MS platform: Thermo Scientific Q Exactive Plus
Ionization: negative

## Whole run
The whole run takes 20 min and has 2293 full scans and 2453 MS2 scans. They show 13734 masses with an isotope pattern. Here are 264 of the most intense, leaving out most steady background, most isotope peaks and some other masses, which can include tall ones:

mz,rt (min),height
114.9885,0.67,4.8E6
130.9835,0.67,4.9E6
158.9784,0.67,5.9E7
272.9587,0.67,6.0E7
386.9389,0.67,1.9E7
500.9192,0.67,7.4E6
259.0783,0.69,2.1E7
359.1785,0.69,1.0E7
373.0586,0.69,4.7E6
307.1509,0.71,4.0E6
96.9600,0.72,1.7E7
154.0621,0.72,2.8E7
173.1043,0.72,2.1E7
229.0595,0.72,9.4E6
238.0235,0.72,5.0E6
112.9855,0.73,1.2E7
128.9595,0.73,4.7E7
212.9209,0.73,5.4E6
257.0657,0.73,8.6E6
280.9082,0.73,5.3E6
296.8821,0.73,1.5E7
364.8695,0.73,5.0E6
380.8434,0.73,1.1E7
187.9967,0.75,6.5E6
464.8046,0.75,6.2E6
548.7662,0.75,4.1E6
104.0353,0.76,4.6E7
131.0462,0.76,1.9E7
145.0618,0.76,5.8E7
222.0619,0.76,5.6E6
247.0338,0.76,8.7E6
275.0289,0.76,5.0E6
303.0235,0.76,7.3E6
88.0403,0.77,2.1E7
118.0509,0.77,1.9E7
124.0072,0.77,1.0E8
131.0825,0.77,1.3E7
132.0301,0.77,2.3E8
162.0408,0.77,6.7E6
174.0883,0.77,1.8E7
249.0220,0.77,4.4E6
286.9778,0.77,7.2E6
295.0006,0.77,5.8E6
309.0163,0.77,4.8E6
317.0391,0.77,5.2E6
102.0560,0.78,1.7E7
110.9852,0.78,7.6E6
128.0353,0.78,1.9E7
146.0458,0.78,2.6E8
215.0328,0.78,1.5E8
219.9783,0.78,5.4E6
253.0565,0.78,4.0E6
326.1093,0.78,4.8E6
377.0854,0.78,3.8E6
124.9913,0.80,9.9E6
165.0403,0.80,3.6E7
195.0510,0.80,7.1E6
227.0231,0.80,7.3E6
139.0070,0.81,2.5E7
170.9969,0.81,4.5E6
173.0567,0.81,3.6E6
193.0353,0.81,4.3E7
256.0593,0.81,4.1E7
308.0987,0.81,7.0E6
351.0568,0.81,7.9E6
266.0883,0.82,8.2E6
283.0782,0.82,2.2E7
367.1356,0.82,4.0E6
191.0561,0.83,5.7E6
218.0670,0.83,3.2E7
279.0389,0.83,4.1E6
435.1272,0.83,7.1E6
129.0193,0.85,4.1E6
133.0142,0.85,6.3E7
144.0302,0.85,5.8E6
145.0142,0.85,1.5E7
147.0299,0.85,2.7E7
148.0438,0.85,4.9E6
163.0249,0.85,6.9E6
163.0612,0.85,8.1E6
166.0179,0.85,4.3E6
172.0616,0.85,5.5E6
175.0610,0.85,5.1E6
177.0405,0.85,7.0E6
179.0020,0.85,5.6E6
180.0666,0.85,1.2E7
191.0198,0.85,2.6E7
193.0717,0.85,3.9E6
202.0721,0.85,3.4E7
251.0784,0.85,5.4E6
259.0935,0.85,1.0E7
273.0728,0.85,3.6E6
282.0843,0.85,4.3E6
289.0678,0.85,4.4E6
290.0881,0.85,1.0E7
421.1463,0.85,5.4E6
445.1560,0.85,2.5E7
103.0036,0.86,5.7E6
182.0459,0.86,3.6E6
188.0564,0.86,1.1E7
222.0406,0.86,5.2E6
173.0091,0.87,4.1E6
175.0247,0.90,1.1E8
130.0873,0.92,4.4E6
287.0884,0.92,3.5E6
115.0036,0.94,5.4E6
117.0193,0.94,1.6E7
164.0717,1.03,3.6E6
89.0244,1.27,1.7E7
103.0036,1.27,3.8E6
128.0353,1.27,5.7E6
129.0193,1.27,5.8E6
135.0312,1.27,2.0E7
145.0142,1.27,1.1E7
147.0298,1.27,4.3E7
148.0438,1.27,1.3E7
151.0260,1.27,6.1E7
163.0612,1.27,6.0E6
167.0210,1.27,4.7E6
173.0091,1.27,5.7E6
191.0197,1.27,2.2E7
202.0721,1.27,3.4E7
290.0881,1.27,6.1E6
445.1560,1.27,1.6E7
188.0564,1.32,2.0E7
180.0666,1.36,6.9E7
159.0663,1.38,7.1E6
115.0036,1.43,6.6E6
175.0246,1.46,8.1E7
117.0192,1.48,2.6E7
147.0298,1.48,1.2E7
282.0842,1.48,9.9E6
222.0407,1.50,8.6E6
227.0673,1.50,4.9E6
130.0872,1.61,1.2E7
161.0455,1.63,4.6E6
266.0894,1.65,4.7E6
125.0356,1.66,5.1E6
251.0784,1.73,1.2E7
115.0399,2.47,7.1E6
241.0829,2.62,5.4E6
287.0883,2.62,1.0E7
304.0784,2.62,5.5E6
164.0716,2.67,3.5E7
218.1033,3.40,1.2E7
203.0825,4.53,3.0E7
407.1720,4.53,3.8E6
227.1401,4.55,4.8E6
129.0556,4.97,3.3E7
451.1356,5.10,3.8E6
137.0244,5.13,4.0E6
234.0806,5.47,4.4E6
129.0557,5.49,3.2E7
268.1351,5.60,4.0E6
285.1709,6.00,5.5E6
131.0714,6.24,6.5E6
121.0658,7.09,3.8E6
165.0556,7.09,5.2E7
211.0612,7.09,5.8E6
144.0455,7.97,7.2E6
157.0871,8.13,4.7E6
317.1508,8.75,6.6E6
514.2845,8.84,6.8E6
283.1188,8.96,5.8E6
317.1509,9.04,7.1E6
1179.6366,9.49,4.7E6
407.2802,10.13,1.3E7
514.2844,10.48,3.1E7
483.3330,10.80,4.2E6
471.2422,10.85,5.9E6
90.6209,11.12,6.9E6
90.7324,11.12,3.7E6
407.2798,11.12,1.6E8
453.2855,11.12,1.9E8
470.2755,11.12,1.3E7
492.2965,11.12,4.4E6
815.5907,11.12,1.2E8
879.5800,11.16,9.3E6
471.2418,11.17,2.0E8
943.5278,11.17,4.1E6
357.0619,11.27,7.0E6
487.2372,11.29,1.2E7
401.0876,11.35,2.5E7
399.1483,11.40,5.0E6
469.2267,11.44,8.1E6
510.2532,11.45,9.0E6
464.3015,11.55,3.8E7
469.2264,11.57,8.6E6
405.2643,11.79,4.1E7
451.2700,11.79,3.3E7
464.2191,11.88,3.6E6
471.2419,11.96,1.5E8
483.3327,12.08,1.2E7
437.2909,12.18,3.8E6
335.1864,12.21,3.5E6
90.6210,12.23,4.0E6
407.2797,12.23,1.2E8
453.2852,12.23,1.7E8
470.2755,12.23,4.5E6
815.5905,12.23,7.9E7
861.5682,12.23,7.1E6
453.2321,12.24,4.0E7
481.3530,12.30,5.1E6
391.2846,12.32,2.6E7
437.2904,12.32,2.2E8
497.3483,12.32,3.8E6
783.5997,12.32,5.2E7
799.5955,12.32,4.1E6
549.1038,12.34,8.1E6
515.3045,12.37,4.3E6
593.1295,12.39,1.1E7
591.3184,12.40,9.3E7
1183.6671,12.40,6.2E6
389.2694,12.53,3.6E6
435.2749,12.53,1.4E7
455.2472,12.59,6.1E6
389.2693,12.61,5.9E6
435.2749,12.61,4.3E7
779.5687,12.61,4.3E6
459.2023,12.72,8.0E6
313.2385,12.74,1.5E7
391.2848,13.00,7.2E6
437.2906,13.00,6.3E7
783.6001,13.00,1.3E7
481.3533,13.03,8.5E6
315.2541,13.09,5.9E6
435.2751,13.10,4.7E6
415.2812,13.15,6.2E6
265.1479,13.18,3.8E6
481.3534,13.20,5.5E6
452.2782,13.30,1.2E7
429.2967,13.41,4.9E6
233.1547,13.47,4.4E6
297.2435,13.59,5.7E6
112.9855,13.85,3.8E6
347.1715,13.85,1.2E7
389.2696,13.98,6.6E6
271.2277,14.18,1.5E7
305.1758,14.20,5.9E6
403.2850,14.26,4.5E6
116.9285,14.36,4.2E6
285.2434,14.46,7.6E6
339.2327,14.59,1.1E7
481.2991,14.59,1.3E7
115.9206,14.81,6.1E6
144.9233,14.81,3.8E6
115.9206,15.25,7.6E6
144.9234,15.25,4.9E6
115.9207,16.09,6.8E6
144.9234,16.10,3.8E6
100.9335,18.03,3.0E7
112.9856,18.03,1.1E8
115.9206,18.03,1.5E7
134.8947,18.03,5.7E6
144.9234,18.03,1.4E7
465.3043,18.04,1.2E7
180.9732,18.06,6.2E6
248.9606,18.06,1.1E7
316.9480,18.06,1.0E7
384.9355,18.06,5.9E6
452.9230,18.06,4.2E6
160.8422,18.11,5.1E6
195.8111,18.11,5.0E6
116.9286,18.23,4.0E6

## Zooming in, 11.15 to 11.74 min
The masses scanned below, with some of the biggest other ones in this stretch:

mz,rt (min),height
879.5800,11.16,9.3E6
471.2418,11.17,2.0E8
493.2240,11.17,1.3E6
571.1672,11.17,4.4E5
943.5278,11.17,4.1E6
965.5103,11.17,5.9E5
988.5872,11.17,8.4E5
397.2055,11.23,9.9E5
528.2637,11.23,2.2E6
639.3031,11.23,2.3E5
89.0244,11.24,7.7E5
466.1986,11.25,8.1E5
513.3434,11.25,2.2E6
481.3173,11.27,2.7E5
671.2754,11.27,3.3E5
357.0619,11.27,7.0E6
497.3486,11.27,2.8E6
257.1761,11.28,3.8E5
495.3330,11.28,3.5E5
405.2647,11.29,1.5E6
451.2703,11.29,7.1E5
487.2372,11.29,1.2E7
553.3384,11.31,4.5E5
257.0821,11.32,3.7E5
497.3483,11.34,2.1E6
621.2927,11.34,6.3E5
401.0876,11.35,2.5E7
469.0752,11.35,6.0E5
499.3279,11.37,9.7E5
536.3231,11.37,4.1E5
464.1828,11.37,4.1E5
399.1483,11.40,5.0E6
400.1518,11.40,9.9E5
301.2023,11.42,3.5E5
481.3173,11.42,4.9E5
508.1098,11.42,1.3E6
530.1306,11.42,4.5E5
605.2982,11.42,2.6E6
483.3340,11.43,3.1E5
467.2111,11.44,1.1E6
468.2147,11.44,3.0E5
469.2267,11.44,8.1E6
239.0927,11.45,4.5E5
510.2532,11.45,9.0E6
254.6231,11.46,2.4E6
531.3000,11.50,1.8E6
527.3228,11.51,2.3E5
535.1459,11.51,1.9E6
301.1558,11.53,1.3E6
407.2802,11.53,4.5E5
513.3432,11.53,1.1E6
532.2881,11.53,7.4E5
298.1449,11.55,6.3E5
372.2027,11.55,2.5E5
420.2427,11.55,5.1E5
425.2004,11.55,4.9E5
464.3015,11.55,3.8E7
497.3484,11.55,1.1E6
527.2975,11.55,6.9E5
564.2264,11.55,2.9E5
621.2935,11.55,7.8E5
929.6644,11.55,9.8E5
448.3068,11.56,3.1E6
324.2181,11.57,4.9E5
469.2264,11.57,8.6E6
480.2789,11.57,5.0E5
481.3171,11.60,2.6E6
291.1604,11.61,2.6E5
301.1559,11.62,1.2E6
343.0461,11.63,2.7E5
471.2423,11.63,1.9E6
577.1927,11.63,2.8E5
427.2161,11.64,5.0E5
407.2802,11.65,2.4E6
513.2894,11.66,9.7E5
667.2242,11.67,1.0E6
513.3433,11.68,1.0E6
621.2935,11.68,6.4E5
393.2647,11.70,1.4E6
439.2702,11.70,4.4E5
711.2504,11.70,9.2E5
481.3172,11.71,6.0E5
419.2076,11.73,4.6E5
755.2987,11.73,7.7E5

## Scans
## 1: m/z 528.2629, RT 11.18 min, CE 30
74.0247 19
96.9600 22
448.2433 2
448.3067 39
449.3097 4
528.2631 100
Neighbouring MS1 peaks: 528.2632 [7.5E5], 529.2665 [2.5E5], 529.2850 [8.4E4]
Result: Tentatively CC(CCC(=O)NCC(=O)O)C1CCC2C3C(O)CC4CC(OS(=O)(=O)O)CCC4(C)C3CCC12C or a related isomer (C26H43NO8S, [M-H]-). (p = 0.51).
Peak assignments: 74.0247 = C2H4NO2- | 96.9600 = HO4S- | 448.3067 = C26H42NO5- (SO3 lost) | 528.2631 = precursor
Ranked candidates for C26H43NO8S [M-H]-: CC(CCC(=O)NCC(=O)O)C1CCC2C3C(O)CC4CC(OS(=O)(=O)O)CCC4(C)C3CCC12C 15% | glycochenodeoxycholic acid 7-sulfate, CC(CCC(=O)NCC(=O)O)C1CCC2C3C(OS(=O)(=O)O)CC4CC(O)CCC4(C)C3CCC12C 12% | glycodeoxycholic acid 3-sulfate, CC(CCC(=O)NCC(=O)O)C1CCC2C3CCC4CC(OS(=O)(=O)O)CCC4(C)C3CC(O)C12C 5% | not listed 68%

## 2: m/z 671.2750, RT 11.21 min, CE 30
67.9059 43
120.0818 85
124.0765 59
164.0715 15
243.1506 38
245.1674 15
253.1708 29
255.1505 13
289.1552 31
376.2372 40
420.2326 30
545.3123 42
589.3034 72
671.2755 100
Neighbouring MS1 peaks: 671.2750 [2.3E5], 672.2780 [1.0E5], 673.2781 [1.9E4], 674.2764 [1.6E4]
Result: No confident formula. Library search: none.

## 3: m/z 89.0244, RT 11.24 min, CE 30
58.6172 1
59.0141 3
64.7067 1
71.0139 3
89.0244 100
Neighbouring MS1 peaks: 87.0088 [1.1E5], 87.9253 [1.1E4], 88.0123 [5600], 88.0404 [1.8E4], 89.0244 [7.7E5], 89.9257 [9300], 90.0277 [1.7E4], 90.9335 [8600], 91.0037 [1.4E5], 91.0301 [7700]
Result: Tentatively Glyceraldehyde, O=CC(O)CO or a related isomer (C3H6O3, [M-H]-). (p = 0.53).
Peak assignments: 59.0141 = C2H3O2- (CH2O lost) | 71.0139 = C3H3O2- (H2O lost) | 89.0244 = precursor

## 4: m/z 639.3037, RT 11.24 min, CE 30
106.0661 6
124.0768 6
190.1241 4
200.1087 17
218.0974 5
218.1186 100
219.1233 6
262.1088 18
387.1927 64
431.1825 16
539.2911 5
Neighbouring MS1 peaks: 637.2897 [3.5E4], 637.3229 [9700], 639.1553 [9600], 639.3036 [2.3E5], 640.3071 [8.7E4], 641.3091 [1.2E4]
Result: Ion formula probably C33H43N4O9-. This ion alone may not settle the call. (p = 0.83).
Peak assignments: 106.0661 = C7H8N- | 124.0768 = C7H10NO- | 190.1241 = C12H16NO- | 200.1087 = C13H14NO- | 218.0974 = C16H12N- | 218.1186 = C13H16NO2- | 262.1088 = C14H16NO4- | 387.1927 = C21H27N2O5- | 431.1825 = C22H27N2O7-

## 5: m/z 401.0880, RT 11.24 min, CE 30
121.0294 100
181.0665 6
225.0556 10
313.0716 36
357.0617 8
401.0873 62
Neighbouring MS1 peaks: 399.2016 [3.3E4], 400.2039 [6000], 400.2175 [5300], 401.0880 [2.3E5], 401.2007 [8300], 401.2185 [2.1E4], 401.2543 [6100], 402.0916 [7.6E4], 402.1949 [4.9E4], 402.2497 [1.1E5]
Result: Ion formula probably C20H17O9-. (p = 0.66).
Peak assignments: 121.0294 = C7H5O2- | 181.0665 = C13H9O- | 225.0556 = C14H9O3- (C6H8O6 lost) | 313.0716 = C17H13O6- (C3H4O3 lost) | 357.0617 = C18H13O8- (C2H4O lost) | 401.0873 = precursor
Ranked candidates for C20H18O9 [M-H]-: O=C(O)c1ccc(C(=O)OCCOC(=O)c2ccc(C(=O)OCCO)cc2)cc1 34% | O=C(O)c1ccc(C(=O)OCCOCCOC(=O)c2ccc(C(=O)O)cc2)cc1 8% | not listed 58%

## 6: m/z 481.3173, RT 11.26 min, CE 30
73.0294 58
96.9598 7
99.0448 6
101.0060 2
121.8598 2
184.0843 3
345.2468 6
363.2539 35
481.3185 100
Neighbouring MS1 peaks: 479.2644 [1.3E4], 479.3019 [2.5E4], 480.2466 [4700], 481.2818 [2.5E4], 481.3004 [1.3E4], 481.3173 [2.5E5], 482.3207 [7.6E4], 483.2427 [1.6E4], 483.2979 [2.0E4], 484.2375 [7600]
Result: Ion formula C27H45O7-; adduct and structure open. (p = 0.99).
Peak assignments: 73.0294 = C3H5O2- | 99.0448 = C5H7O2- | 363.2539 = C22H35O4- (C5H10O3 lost) | 481.3185 = precursor

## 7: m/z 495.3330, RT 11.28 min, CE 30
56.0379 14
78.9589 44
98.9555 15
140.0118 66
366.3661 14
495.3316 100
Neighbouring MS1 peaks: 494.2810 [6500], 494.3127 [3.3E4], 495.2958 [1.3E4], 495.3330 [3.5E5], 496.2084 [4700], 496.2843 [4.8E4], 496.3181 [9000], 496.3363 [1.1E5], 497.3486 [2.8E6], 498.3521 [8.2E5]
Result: Ion formula probably C28H47O7-. This ion alone may not settle the call.

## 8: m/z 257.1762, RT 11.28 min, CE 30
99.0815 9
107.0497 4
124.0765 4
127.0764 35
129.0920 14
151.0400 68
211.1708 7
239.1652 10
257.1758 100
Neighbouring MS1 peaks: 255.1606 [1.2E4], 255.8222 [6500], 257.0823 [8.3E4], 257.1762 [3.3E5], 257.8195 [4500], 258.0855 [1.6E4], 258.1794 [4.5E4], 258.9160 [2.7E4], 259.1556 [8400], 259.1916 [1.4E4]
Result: Ion formula probably C14H25O4-. (p = 0.53).
Peak assignments: 99.0815 = C6H11O- (C8H14O3 lost) | 107.0497 = C7H7O- | 127.0764 = C7H11O2- (C7H14O2 lost) | 129.0920 = C7H13O2- (C7H12O2 lost) | 211.1708 = C13H23O2- (CH2O2 lost) | 239.1652 = C14H23O3- (H2O lost) | 257.1758 = precursor

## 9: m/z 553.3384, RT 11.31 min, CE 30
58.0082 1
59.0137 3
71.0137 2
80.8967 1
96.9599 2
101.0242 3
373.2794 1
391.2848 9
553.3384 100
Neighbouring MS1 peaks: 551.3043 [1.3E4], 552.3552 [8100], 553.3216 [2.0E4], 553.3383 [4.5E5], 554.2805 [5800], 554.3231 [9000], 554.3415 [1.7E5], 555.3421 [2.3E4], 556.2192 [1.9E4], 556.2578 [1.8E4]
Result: Tentatively CC(CCC(=O)O)C1CCC2C3CCC4CC(OC5OC(CO)C(O)C(O)C5O)CCC4(C)C3CC(O)C12C or a related isomer (C30H50O9, [M-H]-). (p = 0.51). Likely class: Steroids and steroid derivatives.
Peak assignments: 59.0137 = C2H3O2- | 71.0137 = C3H3O2- | 101.0242 = C4H5O3- | 391.2848 = C24H39O4- (C6H10O5 lost) | 553.3384 = precursor
Ranked candidates for C30H50O9 [M-H]-: CC(CCC(=O)O)C1CCC2C3CCC4CC(OC5OC(CO)C(O)C(O)C5O)CCC4(C)C3CC(O)C12C 12% | CC(CCC(=O)O)C1CCC2C3CC(OC4OC(CO)C(O)C(O)C4O)C4CC(O)CCC4(C)C3CCC12C 12% | chenodeoxycholic acid-3-O-glucoside, CC(CCC(=O)O)C1CCC2C3C(O)CC4CC(OC5OC(CO)C(O)C(O)C5O)CCC4(C)C3CCC12C 9% | not listed 67%

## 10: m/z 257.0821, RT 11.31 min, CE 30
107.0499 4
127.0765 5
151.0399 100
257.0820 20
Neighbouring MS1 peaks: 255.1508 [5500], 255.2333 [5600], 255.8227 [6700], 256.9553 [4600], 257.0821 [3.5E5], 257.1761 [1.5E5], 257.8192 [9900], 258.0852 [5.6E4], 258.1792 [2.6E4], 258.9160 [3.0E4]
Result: [M-H]- of C15H14O4, probably Davidigenin, O=C(CCc1ccc(O)cc1)c1ccc(O)cc1O. (p = 0.71).
Peak assignments: 107.0499 = C7H7O- (C8H6O3 lost) | 151.0399 = C8H7O3- (C7H6O lost) | 257.0820 = precursor
Ranked candidates for C15H14O4 [M-H]-: Davidigenin, O=C(CCc1ccc(O)cc1)c1ccc(O)cc1O 71% | not listed 29%

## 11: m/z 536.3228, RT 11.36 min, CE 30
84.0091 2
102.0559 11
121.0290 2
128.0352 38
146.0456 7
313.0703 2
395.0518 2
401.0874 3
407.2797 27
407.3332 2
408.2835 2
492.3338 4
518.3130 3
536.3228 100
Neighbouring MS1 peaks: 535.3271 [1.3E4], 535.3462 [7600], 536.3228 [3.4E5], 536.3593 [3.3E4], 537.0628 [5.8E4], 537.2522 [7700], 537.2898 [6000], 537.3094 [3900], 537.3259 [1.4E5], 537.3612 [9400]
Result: Ion formula C29H46NO8-; adduct and structure open. (p = 1.00). Likely class: Steroids and steroid derivatives.
Peak assignments: 84.0091 = C3H2NO2- | 102.0559 = C4H8NO2- | 121.0290 = C7H5O2- | 128.0352 = C5H6NO3- | 146.0456 = C5H8NO4- | 407.2797 = C24H39O5- (C5H7NO3 lost) | 492.3338 = C28H46NO6- (CO2 lost) | 518.3130 = C29H44NO7- (H2O lost) | 536.3228 = precursor

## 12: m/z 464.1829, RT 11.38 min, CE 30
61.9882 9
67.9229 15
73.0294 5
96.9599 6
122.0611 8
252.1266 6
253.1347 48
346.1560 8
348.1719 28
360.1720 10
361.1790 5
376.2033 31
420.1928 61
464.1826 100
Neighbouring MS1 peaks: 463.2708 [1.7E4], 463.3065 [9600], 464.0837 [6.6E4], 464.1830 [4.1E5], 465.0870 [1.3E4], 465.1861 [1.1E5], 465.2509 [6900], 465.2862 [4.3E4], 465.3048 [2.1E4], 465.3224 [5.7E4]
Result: Ion formula C25H26N3O6-; adduct and structure open. (p = 0.99). Likely class: Tetrapyrroles and derivatives.
Peak assignments: 73.0294 = C3H5O2- | 122.0611 = C7H8NO- | 253.1347 = C16H17N2O- | 346.1560 = C21H20N3O2- (C4H6O4 lost) | 348.1719 = C21H22N3O2- (C4H4O4 lost) | 360.1720 = C22H22N3O2- (C3H4O4 lost) | 376.2033 = C23H26N3O2- (C2O4 lost) | 420.1928 = C24H26N3O4- (CO2 lost) | 464.1826 = precursor

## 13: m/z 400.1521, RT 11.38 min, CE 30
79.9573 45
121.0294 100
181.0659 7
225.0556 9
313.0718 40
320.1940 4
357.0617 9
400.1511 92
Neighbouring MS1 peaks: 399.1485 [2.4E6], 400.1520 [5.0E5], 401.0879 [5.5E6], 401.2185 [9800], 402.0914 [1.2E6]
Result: Ion C19H27O7S-, likely [M-H]- of C19H28O7S; structure open. (p = 0.92) Likely class: Benzopyrans. The selected precursor is its M+1 isotope peak.

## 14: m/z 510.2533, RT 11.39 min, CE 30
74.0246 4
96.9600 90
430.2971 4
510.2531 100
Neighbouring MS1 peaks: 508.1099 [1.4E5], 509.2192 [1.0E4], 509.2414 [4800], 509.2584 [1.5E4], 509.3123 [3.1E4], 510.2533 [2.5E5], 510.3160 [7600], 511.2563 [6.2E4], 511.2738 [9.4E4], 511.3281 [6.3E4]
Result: Ion C26H40NO7S-, likely [M-H]- of C26H41NO7S; structure open. (p = 0.99).
Peak assignments: 74.0246 = C2H4NO2- | 96.9600 = HO4S- | 510.2531 = precursor
Ranked candidates for C26H41NO7S [M-H]-: CC(CCC(=O)NCC(=O)O)C1CCC2C3CC=C4CC(OS(=O)(=O)O)CCC4(C)C3CCC12C 49% | not listed 51%

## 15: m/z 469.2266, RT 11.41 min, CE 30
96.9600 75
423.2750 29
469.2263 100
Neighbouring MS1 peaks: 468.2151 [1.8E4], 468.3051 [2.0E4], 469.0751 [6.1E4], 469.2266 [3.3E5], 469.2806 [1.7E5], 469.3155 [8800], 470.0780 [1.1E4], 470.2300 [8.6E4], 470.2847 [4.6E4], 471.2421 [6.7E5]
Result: Ion C24H37O7S-, likely [M-H]- of C24H38O7S; structure open. (p = 0.89).
Peak assignments: 96.9600 = HO4S- | 469.2263 = precursor

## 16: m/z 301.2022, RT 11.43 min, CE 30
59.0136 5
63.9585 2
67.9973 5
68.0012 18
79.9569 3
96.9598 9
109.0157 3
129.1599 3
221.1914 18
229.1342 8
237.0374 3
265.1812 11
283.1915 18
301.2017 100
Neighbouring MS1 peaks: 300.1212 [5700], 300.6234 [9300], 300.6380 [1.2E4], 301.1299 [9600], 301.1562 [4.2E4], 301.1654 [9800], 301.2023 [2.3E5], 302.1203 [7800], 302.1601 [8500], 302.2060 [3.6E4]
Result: Ion formula probably C16H29O5-.

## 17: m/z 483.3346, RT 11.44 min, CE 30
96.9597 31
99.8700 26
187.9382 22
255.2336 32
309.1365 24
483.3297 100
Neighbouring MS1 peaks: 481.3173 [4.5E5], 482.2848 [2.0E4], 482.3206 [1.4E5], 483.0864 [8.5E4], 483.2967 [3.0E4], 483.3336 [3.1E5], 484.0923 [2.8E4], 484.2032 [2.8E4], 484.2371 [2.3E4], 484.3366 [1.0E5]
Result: Ion formula probably C27H47O7-. This scan alone may not settle the call.

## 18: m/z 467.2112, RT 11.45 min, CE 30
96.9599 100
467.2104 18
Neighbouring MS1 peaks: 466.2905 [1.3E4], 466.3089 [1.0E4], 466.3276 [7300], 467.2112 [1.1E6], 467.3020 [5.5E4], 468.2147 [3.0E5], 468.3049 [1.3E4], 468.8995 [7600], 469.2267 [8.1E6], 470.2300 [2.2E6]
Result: Ion C24H35O7S-, likely [M-H]- of C24H36O7S; structure open. This scan alone may not settle the call. (p = 0.76).
Peak assignments: 96.9599 = HO4S- | 467.2104 = precursor

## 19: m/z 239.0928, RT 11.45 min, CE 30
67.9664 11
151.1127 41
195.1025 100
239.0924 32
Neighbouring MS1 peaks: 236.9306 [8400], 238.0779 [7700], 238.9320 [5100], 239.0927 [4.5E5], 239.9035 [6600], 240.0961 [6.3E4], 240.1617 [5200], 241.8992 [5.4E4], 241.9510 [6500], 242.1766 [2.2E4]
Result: Tentatively CMPF, CCCc1oc(CCC(=O)O)c(C(=O)O)c1C (C12H16O5, [M-H]-). (p = 0.52).
Peak assignments: 151.1127 = C10H15O- (C2O4 lost) | 195.1025 = C11H15O3- (CO2 lost) | 239.0924 = precursor
Ranked candidates for C12H16O5 [M-H]-: CMPF, CCCc1oc(CCC(=O)O)c(C(=O)O)c1C 52% | 2-carboxyethyl-5-furanpentanoic acid, O=C(O)CCCCc1ccc(CCC(=O)O)o1 8% | 5-(2-carboxyethyl)-3-methyl-4-propylfuran-2-carboxylic acid, CCCc1c(CCC(=O)O)oc(C(=O)O)c1C 4% | 2-(1-carboxyethyl)-4-methyl-5-propylfuran-3-carboxylic acid, CCCc1oc(C(C)C(=O)O)c(C(=O)O)c1C 4% | not listed 32%

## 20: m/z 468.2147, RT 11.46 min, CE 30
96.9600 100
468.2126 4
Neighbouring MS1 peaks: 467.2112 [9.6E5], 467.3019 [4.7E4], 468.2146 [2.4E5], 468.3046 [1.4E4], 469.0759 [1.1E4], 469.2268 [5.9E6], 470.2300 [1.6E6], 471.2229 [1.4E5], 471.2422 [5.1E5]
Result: Ion C24H35O7S-, likely [M-H]- of C24H36O7S; structure open. The selected precursor is its M+1 isotope peak. (p = 0.76)

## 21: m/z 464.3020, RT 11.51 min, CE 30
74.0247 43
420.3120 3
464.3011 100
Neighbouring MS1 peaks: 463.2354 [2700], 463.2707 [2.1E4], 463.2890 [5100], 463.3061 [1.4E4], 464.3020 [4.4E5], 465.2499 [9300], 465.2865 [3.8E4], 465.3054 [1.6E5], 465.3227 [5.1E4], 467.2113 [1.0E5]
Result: [M-H]- of C26H43NO6: glycocholic acid, CC(CCC(=O)NCC(=O)O)C1CCC2C3C(O)CC4CC(O)CCC4(C)C3CC(O)C12C, or an isomer much like it. (p = 0.95).
Peak assignments: 74.0247 = C2H4NO2- | 420.3120 = C25H42NO4- (CO2 lost) | 464.3011 = precursor
Ranked candidates for C26H43NO6 [M-H]-: glycocholic acid, CC(CCC(=O)NCC(=O)O)C1CCC2C3C(O)CC4CC(O)CCC4(C)C3CC(O)C12C 18% | glycohyocholic acid, CC(CCC(=O)NCC(=O)O)C1CCC2C3C(O)C(O)C4CC(O)CCC4(C)C3CCC12C 17% | CC(CCC(=O)NCC(=O)O)C1CCC2C3CC(O)C4CC(O)CCC4(C)C3CC(O)C12C 11% | CC(CCC(=O)NCC(=O)O)C1CCC2C3(O)CCC4CC(O)CCC4(C)C3CC(O)C12C 9% | not listed 45%

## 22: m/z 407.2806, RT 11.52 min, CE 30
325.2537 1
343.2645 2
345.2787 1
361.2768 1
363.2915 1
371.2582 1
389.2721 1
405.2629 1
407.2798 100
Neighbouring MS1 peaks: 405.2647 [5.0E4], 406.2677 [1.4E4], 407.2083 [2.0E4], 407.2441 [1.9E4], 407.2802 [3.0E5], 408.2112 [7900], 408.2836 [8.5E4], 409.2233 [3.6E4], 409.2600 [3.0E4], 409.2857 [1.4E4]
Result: Ion formula C24H39O5-; adduct and structure open. (p = 1.00).
Peak assignments: 325.2537 = C23H33O- | 343.2645 = C23H35O2- (CH2O2 + H2O lost) | 345.2787 = C23H37O2- (CH2O3 lost) | 371.2582 = C24H35O3- (2 H2O lost) | 407.2798 = precursor

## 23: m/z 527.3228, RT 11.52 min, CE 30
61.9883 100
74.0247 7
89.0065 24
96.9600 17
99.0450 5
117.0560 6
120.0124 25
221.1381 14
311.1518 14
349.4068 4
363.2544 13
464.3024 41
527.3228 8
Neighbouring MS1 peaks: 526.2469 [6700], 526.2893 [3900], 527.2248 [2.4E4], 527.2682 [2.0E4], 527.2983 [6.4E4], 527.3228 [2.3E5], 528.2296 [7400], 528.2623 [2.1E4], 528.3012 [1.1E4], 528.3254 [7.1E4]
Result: Ion formula probably C28H47O9-. This scan alone may not settle the call. Much of the strong signal is not assigned to this ion.

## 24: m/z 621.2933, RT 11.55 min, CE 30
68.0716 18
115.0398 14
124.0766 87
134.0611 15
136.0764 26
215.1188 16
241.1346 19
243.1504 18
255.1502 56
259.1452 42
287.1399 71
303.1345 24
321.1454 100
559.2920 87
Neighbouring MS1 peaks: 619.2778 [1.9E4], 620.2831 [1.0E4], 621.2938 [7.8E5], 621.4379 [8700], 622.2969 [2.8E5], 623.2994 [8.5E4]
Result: Ion C33H41N4O8-, likely [M-H]- of C33H42N4O8; structure open. (p = 0.98).
Peak assignments: 115.0398 = C5H7O3- | 124.0766 = C7H10NO- | 134.0611 = C8H8NO- | 136.0764 = C8H10NO- | 215.1188 = C13H15N2O- | 241.1346 = C15H17N2O- | 243.1504 = C15H19N2O- | 255.1502 = C16H19N2O- | 259.1452 = C15H19N2O2- | 287.1399 = C16H19N2O3- | 303.1345 = C16H19N2O4- | 321.1454 = C16H21N2O5- | 559.2920 = C32H39N4O5- (CH2O3 lost)

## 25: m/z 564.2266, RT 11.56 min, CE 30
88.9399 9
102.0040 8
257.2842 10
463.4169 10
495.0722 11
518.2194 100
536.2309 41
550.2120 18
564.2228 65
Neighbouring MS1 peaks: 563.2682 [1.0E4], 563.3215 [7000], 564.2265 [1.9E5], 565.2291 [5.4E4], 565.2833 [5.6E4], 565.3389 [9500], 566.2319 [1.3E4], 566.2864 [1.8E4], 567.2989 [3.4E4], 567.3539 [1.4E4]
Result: Precursor loses CO to 536.2309, CH2O2 to 518.2194. Candidate ion formulas, none certain: C28H38NO9S- 0.66. If C28H38NO9S-: fragments: 550.2120 C27H36NO9S-, 536.2309 C27H38NO8S-, 518.2194 C27H36NO7S-. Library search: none.

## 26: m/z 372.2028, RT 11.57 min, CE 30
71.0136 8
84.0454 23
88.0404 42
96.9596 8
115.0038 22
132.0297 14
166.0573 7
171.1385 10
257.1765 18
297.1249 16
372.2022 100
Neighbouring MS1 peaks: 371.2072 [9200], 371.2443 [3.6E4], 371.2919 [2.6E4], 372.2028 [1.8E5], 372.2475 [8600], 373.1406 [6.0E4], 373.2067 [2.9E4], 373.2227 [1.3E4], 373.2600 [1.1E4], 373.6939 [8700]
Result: Ion formula probably C18H30NO7-. (p = 0.76).
Peak assignments: 71.0136 = C3H3O2- | 84.0454 = C4H6NO- | 88.0404 = C3H6NO2- | 115.0038 = C4H3O4- | 132.0297 = C4H6NO4- | 171.1385 = C10H19O2- | 372.2022 = precursor
Ranked candidates for C18H31NO7 [M-H]-: O=C(O)CCCCCCCCCCCCC(=O)NC(CC(=O)O)C(=O)O (in silico) 14% | not listed 86%

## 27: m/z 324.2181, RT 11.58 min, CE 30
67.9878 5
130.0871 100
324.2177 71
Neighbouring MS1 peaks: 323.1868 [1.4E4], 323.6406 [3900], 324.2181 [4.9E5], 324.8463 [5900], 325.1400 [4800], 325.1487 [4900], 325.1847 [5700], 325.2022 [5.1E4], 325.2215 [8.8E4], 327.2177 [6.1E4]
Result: Ion C18H30NO4-, likely [M-H]- of C18H31NO4; structure open. (p = 0.99).
Peak assignments: 130.0871 = C6H12NO2- (C12H18O2 lost) | 324.2177 = precursor
Ranked candidates for C18H31NO4 [M-H]-: N-[[3-Hydroxy-2-(2-pentenyl)cyclopentyl]acetyl]isoleucine, CCC=CCC1C(O)CCC1CC(=O)NC(C(=O)O)C(C)CC 13% | not listed 87%

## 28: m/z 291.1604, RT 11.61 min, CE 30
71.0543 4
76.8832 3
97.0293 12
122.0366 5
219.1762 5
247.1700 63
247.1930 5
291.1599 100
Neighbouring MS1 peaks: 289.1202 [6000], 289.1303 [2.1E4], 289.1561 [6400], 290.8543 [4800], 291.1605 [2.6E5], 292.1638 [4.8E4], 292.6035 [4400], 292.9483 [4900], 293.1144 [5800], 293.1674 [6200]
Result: Ion C17H23O4-, likely [M-H]- of C17H24O4; structure open. (p = 0.90).
Peak assignments: 97.0293 = C5H5O2- (C12H18O2 lost) | 247.1700 = C16H23O2- (CO2 lost) | 291.1599 = precursor

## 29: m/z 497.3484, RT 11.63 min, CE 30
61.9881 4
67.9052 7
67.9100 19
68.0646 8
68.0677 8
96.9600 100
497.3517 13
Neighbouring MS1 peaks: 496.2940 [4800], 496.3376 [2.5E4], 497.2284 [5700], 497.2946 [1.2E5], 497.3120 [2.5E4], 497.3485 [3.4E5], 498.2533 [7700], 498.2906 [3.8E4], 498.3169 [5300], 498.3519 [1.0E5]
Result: Ion formula probably C28H49O7-. This scan alone may not settle the call. Much of the strong signal is not assigned to this ion.

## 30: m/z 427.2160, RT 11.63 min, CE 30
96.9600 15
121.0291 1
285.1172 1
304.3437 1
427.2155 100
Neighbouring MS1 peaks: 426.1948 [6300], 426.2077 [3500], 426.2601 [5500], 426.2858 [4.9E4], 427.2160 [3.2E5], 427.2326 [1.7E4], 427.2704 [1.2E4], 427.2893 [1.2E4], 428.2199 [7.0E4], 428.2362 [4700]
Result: Ion C22H35O6S-, likely [M-H]- of C22H36O6S; structure open. (p = 0.78).
Peak assignments: 96.9600 = HO4S- | 121.0291 = C7H5O2- | 427.2155 = precursor

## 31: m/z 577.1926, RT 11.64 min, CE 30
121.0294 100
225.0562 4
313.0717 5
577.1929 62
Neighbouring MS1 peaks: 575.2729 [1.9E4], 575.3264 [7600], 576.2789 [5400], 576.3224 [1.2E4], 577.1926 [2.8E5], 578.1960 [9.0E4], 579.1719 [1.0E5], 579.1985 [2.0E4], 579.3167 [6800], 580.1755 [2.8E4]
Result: Ion formula probably C28H33O13-. (p = 0.67).
Peak assignments: 121.0294 = C7H5O2- | 225.0562 = C14H9O3- | 313.0717 = C17H13O6- | 577.1929 = precursor

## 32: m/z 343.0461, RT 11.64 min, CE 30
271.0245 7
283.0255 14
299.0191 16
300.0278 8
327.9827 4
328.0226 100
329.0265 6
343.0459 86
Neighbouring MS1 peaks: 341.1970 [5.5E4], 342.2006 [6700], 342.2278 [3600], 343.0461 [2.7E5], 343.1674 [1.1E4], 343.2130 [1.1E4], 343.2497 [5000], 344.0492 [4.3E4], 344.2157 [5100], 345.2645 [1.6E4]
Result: Ion formula C17H11O8-; adduct and structure open. (p = 1.00)

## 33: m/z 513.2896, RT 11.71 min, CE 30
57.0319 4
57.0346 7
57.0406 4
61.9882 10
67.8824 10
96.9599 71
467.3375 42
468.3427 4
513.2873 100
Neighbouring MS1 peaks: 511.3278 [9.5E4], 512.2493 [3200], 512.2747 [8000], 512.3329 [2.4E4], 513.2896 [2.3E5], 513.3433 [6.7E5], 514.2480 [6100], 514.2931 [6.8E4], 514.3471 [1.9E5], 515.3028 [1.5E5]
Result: Ion formula C27H45O7S-; adduct and structure open. This scan alone may not settle the call. (p = 0.96) The spectrum may be mixed.
Peak assignments: 57.0346 = C3H5O- | 96.9599 = HO4S- | 513.2873 = precursor

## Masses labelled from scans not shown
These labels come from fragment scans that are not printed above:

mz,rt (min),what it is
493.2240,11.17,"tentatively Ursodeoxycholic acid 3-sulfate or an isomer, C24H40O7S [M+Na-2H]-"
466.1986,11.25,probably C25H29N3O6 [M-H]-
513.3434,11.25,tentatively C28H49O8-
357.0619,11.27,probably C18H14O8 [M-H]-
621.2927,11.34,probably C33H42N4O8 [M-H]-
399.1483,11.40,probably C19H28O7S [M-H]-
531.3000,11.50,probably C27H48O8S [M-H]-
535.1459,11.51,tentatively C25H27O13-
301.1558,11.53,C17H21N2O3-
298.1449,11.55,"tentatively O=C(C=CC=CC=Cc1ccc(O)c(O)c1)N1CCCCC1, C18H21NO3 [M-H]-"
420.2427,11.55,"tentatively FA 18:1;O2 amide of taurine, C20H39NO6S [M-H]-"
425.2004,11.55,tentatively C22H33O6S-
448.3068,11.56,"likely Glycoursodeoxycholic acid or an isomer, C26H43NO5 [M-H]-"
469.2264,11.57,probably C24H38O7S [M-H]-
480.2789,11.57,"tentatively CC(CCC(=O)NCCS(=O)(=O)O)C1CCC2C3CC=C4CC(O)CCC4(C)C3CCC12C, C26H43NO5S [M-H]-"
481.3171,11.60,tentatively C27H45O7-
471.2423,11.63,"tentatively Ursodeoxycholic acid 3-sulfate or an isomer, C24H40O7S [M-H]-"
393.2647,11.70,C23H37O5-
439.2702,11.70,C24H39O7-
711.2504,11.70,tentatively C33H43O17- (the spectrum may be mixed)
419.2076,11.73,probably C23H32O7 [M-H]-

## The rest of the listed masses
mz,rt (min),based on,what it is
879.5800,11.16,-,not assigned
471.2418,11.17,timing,probably [M-H]- of the molecule that gives 493.2240 (tentatively Ursodeoxycholic acid 3-sulfate or an isomer)
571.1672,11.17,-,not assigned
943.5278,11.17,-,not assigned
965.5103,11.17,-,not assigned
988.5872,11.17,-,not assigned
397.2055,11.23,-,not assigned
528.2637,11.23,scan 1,"tentatively CC(CCC(=O)NCC(=O)O)C1CCC2C3C(O)CC4CC(OS(=O)(=O)O)CCC4(C)C3CCC12C or an isomer, C26H43NO8S [M-H]-"
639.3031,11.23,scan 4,tentatively C33H43N4O9-
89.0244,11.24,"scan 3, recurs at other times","tentatively Glyceraldehyde or an isomer, C3H6O3 [M-H]- (perhaps background, or a peak's tail)"
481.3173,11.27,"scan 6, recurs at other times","C27H45O7- (perhaps background, or a peak's tail)"
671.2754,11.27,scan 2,not assigned
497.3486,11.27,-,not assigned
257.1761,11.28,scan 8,tentatively C14H25O4-
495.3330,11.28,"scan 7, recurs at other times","tentatively C28H47O7- (perhaps background, or a peak's tail)"
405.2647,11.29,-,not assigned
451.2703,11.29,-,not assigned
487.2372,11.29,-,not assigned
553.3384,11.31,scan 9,"tentatively CC(CCC(=O)O)C1CCC2C3CCC4CC(OC5OC(CO)C(O)C(O)C5O)CCC4(C)C3CC(O)C12C or an isomer, C30H50O9 [M-H]-"
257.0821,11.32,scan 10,"likely Davidigenin, C15H14O4 [M-H]-"
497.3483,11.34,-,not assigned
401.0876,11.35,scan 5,tentatively C20H17O9-
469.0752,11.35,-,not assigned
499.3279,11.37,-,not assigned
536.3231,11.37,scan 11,C29H46NO8-
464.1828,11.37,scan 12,C25H26N3O6-
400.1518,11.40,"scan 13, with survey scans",probably an isotope peak of 399.1483
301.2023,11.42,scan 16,tentatively C16H29O5-
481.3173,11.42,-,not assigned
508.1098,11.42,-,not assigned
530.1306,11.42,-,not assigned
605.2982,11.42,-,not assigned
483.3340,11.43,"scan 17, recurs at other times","tentatively C27H47O7- (perhaps background, or a peak's tail)"
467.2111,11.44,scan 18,probably C24H36O7S [M-H]-
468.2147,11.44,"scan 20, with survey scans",probably an isotope peak of 467.2111
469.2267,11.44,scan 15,probably C24H38O7S [M-H]-
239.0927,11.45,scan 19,"tentatively CMPF, C12H16O5 [M-H]-"
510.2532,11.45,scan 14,probably C26H41NO7S [M-H]-
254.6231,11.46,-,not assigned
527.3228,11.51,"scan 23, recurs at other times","tentatively C28H47O9- (the spectrum may be mixed) (perhaps background, or a peak's tail)"
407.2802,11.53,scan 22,C24H39O5-
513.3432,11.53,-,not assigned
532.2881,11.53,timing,probably [M-H+HCOONa]- of the molecule that gives 464.3015 (glycocholic acid or an isomer)
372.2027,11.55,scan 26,tentatively C18H30NO7-
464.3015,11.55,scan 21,"glycocholic acid or an isomer, C26H43NO6 [M-H]-"
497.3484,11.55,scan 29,tentatively C28H49O7- (the spectrum may be mixed)
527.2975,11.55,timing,probably [M+NO3]- of the molecule that gives 464.3015 (glycocholic acid or an isomer)
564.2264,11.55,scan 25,not assigned
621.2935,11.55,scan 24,probably C33H42N4O8 [M-H]-
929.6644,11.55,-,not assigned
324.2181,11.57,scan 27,probably C18H31NO4 [M-H]-
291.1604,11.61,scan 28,probably C17H24O4 [M-H]-
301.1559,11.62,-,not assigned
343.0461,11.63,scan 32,C17H11O8-
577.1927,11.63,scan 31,tentatively C28H33O13-
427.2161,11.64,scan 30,probably C22H36O6S [M-H]-
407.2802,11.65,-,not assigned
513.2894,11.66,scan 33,probably C27H45O7S- (the spectrum may be mixed)
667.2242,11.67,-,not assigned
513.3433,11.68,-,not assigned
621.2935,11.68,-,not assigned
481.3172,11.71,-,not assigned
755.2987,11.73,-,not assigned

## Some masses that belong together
- At 11.17 min, 2 masses probably come from one molecule, tentatively Ursodeoxycholic acid 3-sulfate or an isomer (C24H40O7S): 493.2240 [M+Na-2H]- and 471.2418 [M-H]-.
- At 11.55 min, 3 masses probably come from one molecule, glycocholic acid or an isomer (C26H43NO6): 464.3015 [M-H]-, 527.2975 [M+NO3]- and 532.2881 [M-H+HCOONa]-.